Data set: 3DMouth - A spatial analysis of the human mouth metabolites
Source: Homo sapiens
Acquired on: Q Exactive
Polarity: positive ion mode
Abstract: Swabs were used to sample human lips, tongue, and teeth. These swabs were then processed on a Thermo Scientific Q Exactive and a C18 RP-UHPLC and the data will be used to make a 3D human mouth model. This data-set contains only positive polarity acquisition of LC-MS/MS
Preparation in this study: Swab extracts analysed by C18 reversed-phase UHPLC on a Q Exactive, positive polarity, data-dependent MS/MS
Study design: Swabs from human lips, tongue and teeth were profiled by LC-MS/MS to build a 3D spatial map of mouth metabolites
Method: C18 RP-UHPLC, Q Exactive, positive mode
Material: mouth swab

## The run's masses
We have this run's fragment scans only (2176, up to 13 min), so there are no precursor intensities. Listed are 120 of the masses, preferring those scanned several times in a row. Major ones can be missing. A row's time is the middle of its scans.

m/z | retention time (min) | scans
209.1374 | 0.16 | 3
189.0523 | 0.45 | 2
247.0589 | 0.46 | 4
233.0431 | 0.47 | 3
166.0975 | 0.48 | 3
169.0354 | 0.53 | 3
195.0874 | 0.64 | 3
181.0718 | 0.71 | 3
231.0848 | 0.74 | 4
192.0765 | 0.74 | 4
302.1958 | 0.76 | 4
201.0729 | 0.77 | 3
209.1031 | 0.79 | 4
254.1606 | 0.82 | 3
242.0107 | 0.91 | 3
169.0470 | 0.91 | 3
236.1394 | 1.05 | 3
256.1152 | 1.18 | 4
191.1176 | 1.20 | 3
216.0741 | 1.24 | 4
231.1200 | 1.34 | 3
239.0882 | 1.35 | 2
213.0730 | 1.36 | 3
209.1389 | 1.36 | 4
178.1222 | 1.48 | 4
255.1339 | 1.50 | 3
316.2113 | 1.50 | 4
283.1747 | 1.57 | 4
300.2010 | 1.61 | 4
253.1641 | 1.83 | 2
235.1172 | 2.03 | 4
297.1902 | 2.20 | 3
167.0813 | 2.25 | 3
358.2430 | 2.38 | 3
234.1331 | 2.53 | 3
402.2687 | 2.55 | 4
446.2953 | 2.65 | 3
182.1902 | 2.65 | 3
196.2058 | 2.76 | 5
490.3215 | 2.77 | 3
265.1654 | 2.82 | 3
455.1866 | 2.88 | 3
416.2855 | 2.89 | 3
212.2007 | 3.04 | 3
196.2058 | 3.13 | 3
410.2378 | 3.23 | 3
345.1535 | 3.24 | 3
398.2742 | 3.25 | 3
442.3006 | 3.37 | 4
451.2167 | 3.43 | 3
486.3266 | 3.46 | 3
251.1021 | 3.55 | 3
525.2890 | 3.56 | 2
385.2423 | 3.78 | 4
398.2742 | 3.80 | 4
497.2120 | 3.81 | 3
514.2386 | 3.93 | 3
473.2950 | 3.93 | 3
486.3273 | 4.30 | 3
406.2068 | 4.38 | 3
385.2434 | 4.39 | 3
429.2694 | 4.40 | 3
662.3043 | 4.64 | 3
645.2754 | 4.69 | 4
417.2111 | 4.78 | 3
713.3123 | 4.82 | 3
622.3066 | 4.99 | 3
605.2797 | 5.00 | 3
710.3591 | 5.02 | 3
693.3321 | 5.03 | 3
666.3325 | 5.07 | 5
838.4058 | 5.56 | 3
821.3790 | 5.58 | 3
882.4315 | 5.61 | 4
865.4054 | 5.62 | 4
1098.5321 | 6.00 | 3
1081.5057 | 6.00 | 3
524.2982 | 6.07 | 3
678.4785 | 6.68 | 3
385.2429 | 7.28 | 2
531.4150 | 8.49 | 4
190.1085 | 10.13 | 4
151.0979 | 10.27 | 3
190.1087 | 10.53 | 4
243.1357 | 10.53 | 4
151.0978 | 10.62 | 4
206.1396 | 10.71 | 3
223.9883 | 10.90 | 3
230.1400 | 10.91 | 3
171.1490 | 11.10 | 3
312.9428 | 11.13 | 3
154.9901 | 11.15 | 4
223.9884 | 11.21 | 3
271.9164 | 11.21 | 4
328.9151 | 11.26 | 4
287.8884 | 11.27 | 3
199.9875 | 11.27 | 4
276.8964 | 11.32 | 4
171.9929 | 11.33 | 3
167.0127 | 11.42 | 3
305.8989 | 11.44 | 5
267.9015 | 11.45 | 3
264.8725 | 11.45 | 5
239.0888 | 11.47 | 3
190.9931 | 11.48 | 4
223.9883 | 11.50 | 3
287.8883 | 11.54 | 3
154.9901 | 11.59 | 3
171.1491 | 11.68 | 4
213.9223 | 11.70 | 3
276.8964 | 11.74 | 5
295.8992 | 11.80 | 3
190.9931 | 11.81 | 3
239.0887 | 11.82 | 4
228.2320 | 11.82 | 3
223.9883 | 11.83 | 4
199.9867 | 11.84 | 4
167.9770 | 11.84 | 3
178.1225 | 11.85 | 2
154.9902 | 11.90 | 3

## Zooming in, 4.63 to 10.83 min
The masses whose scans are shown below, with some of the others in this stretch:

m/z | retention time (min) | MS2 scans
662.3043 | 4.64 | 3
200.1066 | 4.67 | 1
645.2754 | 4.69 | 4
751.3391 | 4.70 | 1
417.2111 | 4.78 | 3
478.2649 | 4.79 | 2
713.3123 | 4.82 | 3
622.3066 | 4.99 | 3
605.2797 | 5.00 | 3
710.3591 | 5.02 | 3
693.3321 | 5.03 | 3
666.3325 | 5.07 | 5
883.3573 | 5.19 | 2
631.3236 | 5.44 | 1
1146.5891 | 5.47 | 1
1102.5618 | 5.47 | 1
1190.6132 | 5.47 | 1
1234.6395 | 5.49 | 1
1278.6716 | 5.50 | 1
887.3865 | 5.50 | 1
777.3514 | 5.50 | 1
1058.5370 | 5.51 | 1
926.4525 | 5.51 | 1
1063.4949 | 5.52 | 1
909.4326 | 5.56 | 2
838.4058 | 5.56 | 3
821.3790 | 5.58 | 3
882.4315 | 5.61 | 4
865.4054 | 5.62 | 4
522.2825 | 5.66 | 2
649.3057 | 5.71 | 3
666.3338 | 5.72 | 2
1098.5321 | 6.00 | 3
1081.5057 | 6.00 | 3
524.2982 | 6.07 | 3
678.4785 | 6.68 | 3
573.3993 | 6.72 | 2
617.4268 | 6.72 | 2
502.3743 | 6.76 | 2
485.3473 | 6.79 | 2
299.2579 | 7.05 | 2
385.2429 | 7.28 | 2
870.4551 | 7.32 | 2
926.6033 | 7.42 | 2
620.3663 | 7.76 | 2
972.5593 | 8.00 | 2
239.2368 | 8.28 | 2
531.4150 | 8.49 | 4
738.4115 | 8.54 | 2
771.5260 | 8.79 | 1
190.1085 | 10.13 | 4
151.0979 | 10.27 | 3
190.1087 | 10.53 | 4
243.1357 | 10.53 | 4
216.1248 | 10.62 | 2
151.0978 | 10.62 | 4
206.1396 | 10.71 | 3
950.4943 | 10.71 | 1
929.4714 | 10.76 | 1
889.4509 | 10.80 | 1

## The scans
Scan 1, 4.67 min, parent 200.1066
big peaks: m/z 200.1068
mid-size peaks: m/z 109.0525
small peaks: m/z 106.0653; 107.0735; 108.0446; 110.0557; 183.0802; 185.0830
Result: C13H14NO+; most likely C13H13NO as [M+H]+. No structure assigned. Class: Benzene and substituted derivatives.
Peaks:
- 200.1068 C13H14NO+ precursor
- 183.0802 C13H11O+ loss of NH3
- 109.0525 C6H7NO+•
- 108.0446 C6H6NO+ loss of C7H8
- 107.0735 C7H9N+•
- 106.0653 C7H8N+ loss of C6H6O

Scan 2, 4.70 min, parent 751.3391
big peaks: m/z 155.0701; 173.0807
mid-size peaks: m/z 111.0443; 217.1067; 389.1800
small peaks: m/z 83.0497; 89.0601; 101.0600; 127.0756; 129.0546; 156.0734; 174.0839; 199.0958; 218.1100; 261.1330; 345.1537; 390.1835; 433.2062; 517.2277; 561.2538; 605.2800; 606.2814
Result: Low-mass fragments fit 111.0443 C6H7O2+, 83.0497 C5H7O+.

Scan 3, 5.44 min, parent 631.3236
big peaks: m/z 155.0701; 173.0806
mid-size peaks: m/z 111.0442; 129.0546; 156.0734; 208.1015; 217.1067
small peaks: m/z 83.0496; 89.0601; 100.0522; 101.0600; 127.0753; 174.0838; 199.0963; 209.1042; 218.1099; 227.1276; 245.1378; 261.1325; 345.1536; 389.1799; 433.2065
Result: Low-mass fragments fit 111.0442 C6H7O2+, 101.0600 C5H9O2+, 89.0601 C4H9O2+, 83.0496 C5H7O+.

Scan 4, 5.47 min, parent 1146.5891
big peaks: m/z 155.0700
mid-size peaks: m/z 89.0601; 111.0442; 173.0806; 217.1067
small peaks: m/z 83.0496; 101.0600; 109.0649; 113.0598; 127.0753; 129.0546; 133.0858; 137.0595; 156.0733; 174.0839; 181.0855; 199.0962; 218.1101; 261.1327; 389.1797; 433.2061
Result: C52H92NO26+; most likely C26H44O13 as [2M+NH4]+. No structure assigned. Class: Carboxylic acids and derivatives. Another ion of the same compound would help confirm this.
Peaks:
- 433.2061 C20H33O10+
- 389.1797 C18H29O9+
- 261.1327 C12H21O6+
- 217.1067 C10H17O5+
- 199.0962 C10H15O4+
- 173.0806 C8H13O4+
- 137.0595 C8H9O2+
- 129.0546 C6H9O3+
- 127.0753 C7H11O2+
- 111.0442 C6H7O2+
- 89.0601 C4H9O2+
- 83.0496 C5H7O+

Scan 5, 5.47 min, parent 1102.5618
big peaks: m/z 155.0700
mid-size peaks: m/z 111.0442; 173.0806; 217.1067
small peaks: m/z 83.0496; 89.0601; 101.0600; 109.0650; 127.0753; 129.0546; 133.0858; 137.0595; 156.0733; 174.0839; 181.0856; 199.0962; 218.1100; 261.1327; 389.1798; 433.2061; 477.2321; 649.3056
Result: Low-mass fragments fit 111.0442 C6H7O2+, 89.0601 C4H9O2+, 83.0496 C5H7O+.

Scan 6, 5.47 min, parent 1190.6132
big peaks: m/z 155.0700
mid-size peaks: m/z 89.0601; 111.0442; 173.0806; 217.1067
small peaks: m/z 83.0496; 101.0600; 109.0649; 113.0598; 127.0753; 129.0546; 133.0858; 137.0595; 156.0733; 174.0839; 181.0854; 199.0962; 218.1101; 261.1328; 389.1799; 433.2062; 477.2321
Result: Low-mass fragments fit 111.0442 C6H7O2+, 89.0601 C4H9O2+, 83.0496 C5H7O+.

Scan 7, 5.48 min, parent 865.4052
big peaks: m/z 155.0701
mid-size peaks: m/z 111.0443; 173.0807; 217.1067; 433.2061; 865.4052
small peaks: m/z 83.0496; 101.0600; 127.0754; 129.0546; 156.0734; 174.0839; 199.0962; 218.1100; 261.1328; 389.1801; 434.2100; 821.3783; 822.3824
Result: C40H65O20+; most likely C40H64O20 as [M+H]+. No structure assigned.
Ranked candidates for C40H64O20 [M+H]+:
- O=C1CCCCC(=O)OCCOCCOC(=O)CCCCC(=O)OCCOCCOC(=O)CCCCC(=O)OCCOCCOC(=O)CCCCC(=O)OCCOCCO1 (in silico): 0.20
- not listed: 0.80
Peaks:
- 865.4052 C40H65O20+ precursor
- 433.2061 C20H33O10+
- 389.1801 C18H29O9+
- 217.1067 C10H17O5+
- 173.0807 C8H13O4+
- 127.0754 C7H11O2+
- 111.0443 C6H7O2+
- 83.0496 C5H7O+

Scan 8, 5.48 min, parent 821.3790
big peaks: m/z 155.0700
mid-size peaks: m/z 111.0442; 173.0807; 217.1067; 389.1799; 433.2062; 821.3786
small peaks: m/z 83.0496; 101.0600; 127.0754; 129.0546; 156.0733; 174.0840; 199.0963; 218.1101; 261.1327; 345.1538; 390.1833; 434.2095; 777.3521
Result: Tentative composition C38H61O19+.
Ranked candidates for C38H60O19 [M+H]+:
- O=C1CCCCC(=O)OCCOCCOC(=O)CCCCC(=O)OCCOC(=O)CCCCC(=O)OCCOCCOC(=O)CCCCC(=O)OCCOCCO1 (in silico): 0.18
- not listed: 0.82
Peaks:
- 821.3786 C38H61O19+ precursor
- 433.2062 C20H33O10+
- 389.1799 C18H29O9+
- 217.1067 C10H17O5+
- 173.0807 C8H13O4+
- 127.0754 C7H11O2+
- 111.0442 C6H7O2+
- 83.0496 C5H7O+

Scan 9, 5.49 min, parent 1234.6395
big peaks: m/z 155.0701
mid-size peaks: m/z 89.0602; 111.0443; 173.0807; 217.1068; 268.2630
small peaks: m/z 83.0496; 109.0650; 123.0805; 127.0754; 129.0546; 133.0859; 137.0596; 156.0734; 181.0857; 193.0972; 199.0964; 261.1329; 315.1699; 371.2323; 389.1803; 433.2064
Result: Tentative composition C56H100NO28+. Another ion of the same compound would help confirm this.
Peaks:
- 433.2064 C20H33O10+
- 389.1803 C18H29O9+
- 268.2630 C17H34NO+
- 261.1329 C12H21O6+
- 217.1068 C10H17O5+
- 199.0964 C10H15O4+
- 181.0857 C10H13O3+
- 173.0807 C8H13O4+
- 137.0596 C8H9O2+
- 129.0546 C6H9O3+
- 127.0754 C7H11O2+
- 123.0805 C8H11O+
- 111.0443 C6H7O2+
- 89.0602 C4H9O2+
- 83.0496 C5H7O+

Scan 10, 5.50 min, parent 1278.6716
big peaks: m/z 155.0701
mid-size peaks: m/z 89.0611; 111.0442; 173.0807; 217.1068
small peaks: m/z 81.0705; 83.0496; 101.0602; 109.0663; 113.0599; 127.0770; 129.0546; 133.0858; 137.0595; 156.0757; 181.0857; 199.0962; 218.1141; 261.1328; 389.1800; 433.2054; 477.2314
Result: Low-mass fragments fit 111.0442 C6H7O2+, 83.0496 C5H7O+.

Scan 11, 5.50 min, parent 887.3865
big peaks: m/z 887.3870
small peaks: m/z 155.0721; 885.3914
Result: Tentative composition C40H64NaO20+. A better scan would help confirm this.

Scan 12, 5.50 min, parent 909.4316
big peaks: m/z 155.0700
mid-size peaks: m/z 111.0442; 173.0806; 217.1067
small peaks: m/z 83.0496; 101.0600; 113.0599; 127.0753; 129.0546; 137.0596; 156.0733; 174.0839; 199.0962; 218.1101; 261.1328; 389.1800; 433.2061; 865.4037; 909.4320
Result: Low-mass fragments fit 111.0442 C6H7O2+, 83.0496 C5H7O+.

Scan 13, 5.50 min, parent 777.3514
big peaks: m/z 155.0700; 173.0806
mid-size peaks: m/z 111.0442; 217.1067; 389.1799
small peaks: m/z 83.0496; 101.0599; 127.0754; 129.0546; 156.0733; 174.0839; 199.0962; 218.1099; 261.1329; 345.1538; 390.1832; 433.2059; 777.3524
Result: Tentative composition C36H57O18+. Another ion of the same compound would help confirm this.
Peaks:
- 777.3524 C36H57O18+ precursor
- 433.2059 C20H33O10+
- 389.1799 C18H29O9+
- 345.1538 C16H25O8+
- 217.1067 C10H17O5+
- 173.0806 C8H13O4+
- 129.0546 C6H9O3+
- 127.0754 C7H11O2+
- 111.0442 C6H7O2+
- 83.0496 C5H7O+

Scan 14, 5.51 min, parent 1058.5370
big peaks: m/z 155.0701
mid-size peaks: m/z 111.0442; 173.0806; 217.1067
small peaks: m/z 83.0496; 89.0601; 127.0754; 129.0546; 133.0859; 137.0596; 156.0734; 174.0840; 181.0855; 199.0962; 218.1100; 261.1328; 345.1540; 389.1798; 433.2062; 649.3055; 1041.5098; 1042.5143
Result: Tentative composition C48H84NO24+.
Peaks:
- 1041.5098 C48H81O24+ loss of NH3
- 433.2062 C20H33O10+
- 389.1798 C18H29O9+
- 261.1328 C12H21O6+
- 217.1067 C10H17O5+
- 199.0962 C10H15O4+
- 173.0806 C8H13O4+
- 137.0596 C8H9O2+
- 129.0546 C6H9O3+
- 111.0442 C6H7O2+
- 89.0601 C4H9O2+
- 83.0496 C5H7O+

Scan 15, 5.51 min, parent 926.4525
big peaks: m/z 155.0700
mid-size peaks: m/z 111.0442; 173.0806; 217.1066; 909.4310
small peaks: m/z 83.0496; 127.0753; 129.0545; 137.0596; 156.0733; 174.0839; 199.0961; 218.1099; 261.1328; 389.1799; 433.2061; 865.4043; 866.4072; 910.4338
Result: Losses from the precursor: NH3 to 909.4310. Low-mass fragments fit 111.0442 C6H7O2+, 83.0496 C5H7O+.

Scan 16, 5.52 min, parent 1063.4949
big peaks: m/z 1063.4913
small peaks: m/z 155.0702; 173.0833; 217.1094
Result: Tentative composition C48H80NaO24+. Another ion of the same compound would help confirm this.

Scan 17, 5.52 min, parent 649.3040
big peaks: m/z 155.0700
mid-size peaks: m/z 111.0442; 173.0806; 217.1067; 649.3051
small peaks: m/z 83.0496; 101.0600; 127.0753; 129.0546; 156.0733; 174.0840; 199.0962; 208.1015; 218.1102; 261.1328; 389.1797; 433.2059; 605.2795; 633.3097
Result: Tentative composition C30H49O15+.
Ranked candidates for C30H48O15 [M+H]+:
- O=C1CCCCC(=O)OCCOCCOC(=O)CCCCC(=O)OCCOCCOC(=O)CCCCC(=O)OCCOCCO1 (in silico): 0.22
- not listed: 0.78
Peaks:
- 649.3051 C30H49O15+ precursor
- 605.2795 C28H45O14+ loss of C2H4O
- 389.1797 C18H29O9+
- 217.1067 C10H17O5+
- 173.0806 C8H13O4+
- 129.0546 C6H9O3+
- 127.0753 C7H11O2+
- 111.0442 C6H7O2+
- 83.0496 C5H7O+

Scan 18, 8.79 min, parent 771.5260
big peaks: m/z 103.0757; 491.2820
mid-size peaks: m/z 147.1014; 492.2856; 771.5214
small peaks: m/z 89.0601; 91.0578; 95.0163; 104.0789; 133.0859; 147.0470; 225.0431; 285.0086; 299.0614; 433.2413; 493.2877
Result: Low-mass fragments fit 103.0757 C5H11O2+, 89.0601 C4H9O2+.

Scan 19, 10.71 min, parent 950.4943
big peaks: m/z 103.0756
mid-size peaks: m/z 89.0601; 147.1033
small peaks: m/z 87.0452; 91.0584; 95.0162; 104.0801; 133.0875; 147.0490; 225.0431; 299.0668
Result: Low-mass fragments fit 103.0756 C5H11O2+, 89.0601 C4H9O2+.

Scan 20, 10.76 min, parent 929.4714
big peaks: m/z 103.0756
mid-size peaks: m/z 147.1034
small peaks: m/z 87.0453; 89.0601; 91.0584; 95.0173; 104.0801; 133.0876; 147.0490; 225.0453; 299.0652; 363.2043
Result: Low-mass fragments fit 103.0756 C5H11O2+, 89.0601 C4H9O2+.

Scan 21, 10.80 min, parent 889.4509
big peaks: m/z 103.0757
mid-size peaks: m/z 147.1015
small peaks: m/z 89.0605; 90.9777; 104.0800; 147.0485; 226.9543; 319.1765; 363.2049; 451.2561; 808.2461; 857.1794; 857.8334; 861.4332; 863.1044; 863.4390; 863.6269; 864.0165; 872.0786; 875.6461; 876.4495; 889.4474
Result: Low-mass fragments fit 103.0757 C5H11O2+, 89.0605 C4H9O2+.

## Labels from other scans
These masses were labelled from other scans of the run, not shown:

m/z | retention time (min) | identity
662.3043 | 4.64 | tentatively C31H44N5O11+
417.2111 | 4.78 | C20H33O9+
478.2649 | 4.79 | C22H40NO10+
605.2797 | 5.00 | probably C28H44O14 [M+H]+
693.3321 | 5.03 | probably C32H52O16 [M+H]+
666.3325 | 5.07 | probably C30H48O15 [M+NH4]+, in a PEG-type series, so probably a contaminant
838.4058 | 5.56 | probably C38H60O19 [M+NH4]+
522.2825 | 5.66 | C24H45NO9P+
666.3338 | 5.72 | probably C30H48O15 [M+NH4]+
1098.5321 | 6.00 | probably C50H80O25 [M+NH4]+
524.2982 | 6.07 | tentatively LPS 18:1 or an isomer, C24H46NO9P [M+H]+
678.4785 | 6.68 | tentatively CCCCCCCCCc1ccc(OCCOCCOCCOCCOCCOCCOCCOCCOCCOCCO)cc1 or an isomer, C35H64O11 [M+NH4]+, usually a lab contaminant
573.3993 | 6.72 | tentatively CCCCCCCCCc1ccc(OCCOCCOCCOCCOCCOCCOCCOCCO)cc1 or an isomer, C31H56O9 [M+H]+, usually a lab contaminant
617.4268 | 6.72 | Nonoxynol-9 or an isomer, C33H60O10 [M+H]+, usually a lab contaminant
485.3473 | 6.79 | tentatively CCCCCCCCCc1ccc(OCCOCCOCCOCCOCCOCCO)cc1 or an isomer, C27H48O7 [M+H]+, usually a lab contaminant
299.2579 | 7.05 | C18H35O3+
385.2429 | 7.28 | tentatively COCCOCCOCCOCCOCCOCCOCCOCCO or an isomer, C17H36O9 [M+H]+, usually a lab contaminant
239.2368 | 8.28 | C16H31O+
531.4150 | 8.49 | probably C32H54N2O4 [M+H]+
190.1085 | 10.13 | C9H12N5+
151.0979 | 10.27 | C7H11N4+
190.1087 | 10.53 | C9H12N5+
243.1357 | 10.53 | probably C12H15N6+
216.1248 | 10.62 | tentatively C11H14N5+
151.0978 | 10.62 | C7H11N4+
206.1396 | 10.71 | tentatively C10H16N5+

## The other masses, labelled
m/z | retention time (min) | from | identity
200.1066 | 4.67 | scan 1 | probably C13H13NO [M+H]+
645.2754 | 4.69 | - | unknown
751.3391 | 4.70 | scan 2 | unknown
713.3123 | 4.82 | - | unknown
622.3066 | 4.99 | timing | probably [M+NH4]+ of the molecule that gives 605.2797 (C28H44O14)
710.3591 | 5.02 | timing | probably [M+NH4]+ of the molecule that gives 693.3321 (C32H52O16)
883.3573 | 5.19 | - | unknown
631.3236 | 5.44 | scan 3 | unknown
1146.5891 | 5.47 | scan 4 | probably C26H44O13 [2M+NH4]+, in a PEG-type series, so probably a contaminant
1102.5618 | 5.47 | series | likely an ethoxylated polymer, one of a series 44.026 Da apart in neutral mass
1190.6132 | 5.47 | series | likely an ethoxylated polymer, one of a series 44.026 Da apart in neutral mass
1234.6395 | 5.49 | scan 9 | tentatively C56H100NO28+, in a PEG-type series, so probably a contaminant
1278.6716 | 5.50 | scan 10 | unknown
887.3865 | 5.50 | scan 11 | tentatively C40H64NaO20+, in a PEG-type series, so probably a contaminant
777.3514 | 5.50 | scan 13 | tentatively C36H57O18+
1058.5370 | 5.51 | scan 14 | tentatively C48H84NO24+, in a PEG-type series, so probably a contaminant
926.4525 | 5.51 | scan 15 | unknown
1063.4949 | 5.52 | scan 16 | tentatively C48H80NaO24+, in a PEG-type series, so probably a contaminant
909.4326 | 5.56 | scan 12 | unknown
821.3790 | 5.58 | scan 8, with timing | probably [M+H]+ of the molecule that gives 838.4058 (C38H60O19)
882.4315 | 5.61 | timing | probably [M+NH4]+ of the molecule that gives 865.4054 (C40H64O20)
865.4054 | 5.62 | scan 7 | probably C40H64O20 [M+H]+
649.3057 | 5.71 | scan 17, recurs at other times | tentatively C30H49O15+ (perhaps background, or a peak's tail)
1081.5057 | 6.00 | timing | probably [M+H]+ of the molecule that gives 1098.5321 (C50H80O25)
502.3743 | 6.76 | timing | probably [M+NH4]+ of the molecule that gives 485.3473 (tentatively CCCCCCCCCc1ccc(OCCOCCOCCOCCOCCOCCO)cc1 or an isomer), usually a lab contaminant
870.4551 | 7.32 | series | likely an ethoxylated polymer, one of a series 44.026 Da apart in neutral mass
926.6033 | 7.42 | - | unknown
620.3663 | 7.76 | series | likely an ethoxylated polymer, one of a series 44.026 Da apart in neutral mass
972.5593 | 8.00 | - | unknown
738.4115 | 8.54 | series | likely an ethoxylated polymer, one of a series 44.026 Da apart in neutral mass
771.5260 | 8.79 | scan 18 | unknown
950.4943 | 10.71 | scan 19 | unknown
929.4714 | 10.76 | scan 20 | unknown
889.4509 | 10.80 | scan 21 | unknown

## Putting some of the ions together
- At 5.00 min, 2 masses probably come from one molecule, C28H44O14: 605.2797 [M+H]+ and 622.3066 [M+NH4]+.
- At 5.03 min, 2 masses probably come from one molecule, C32H52O16: 693.3321 [M+H]+ and 710.3591 [M+NH4]+.
- At 5.56 min, 2 masses probably come from one molecule, C38H60O19: 838.4058 [M+NH4]+ and 821.3790 [M+H]+.
- At 5.62 min, 2 masses probably come from one molecule, C40H64O20: 865.4054 [M+H]+ and 882.4315 [M+NH4]+.
- At 6.00 min, 2 masses probably come from one molecule, C50H80O25: 1098.5321 [M+NH4]+ and 1081.5057 [M+H]+.
- At 6.79 min, 2 masses probably come from one molecule, tentatively CCCCCCCCCc1ccc(OCCOCCOCCOCCOCCOCCO)cc1 or an isomer (C27H48O7), usually a lab contaminant: 485.3473 [M+H]+ and 502.3743 [M+NH4]+.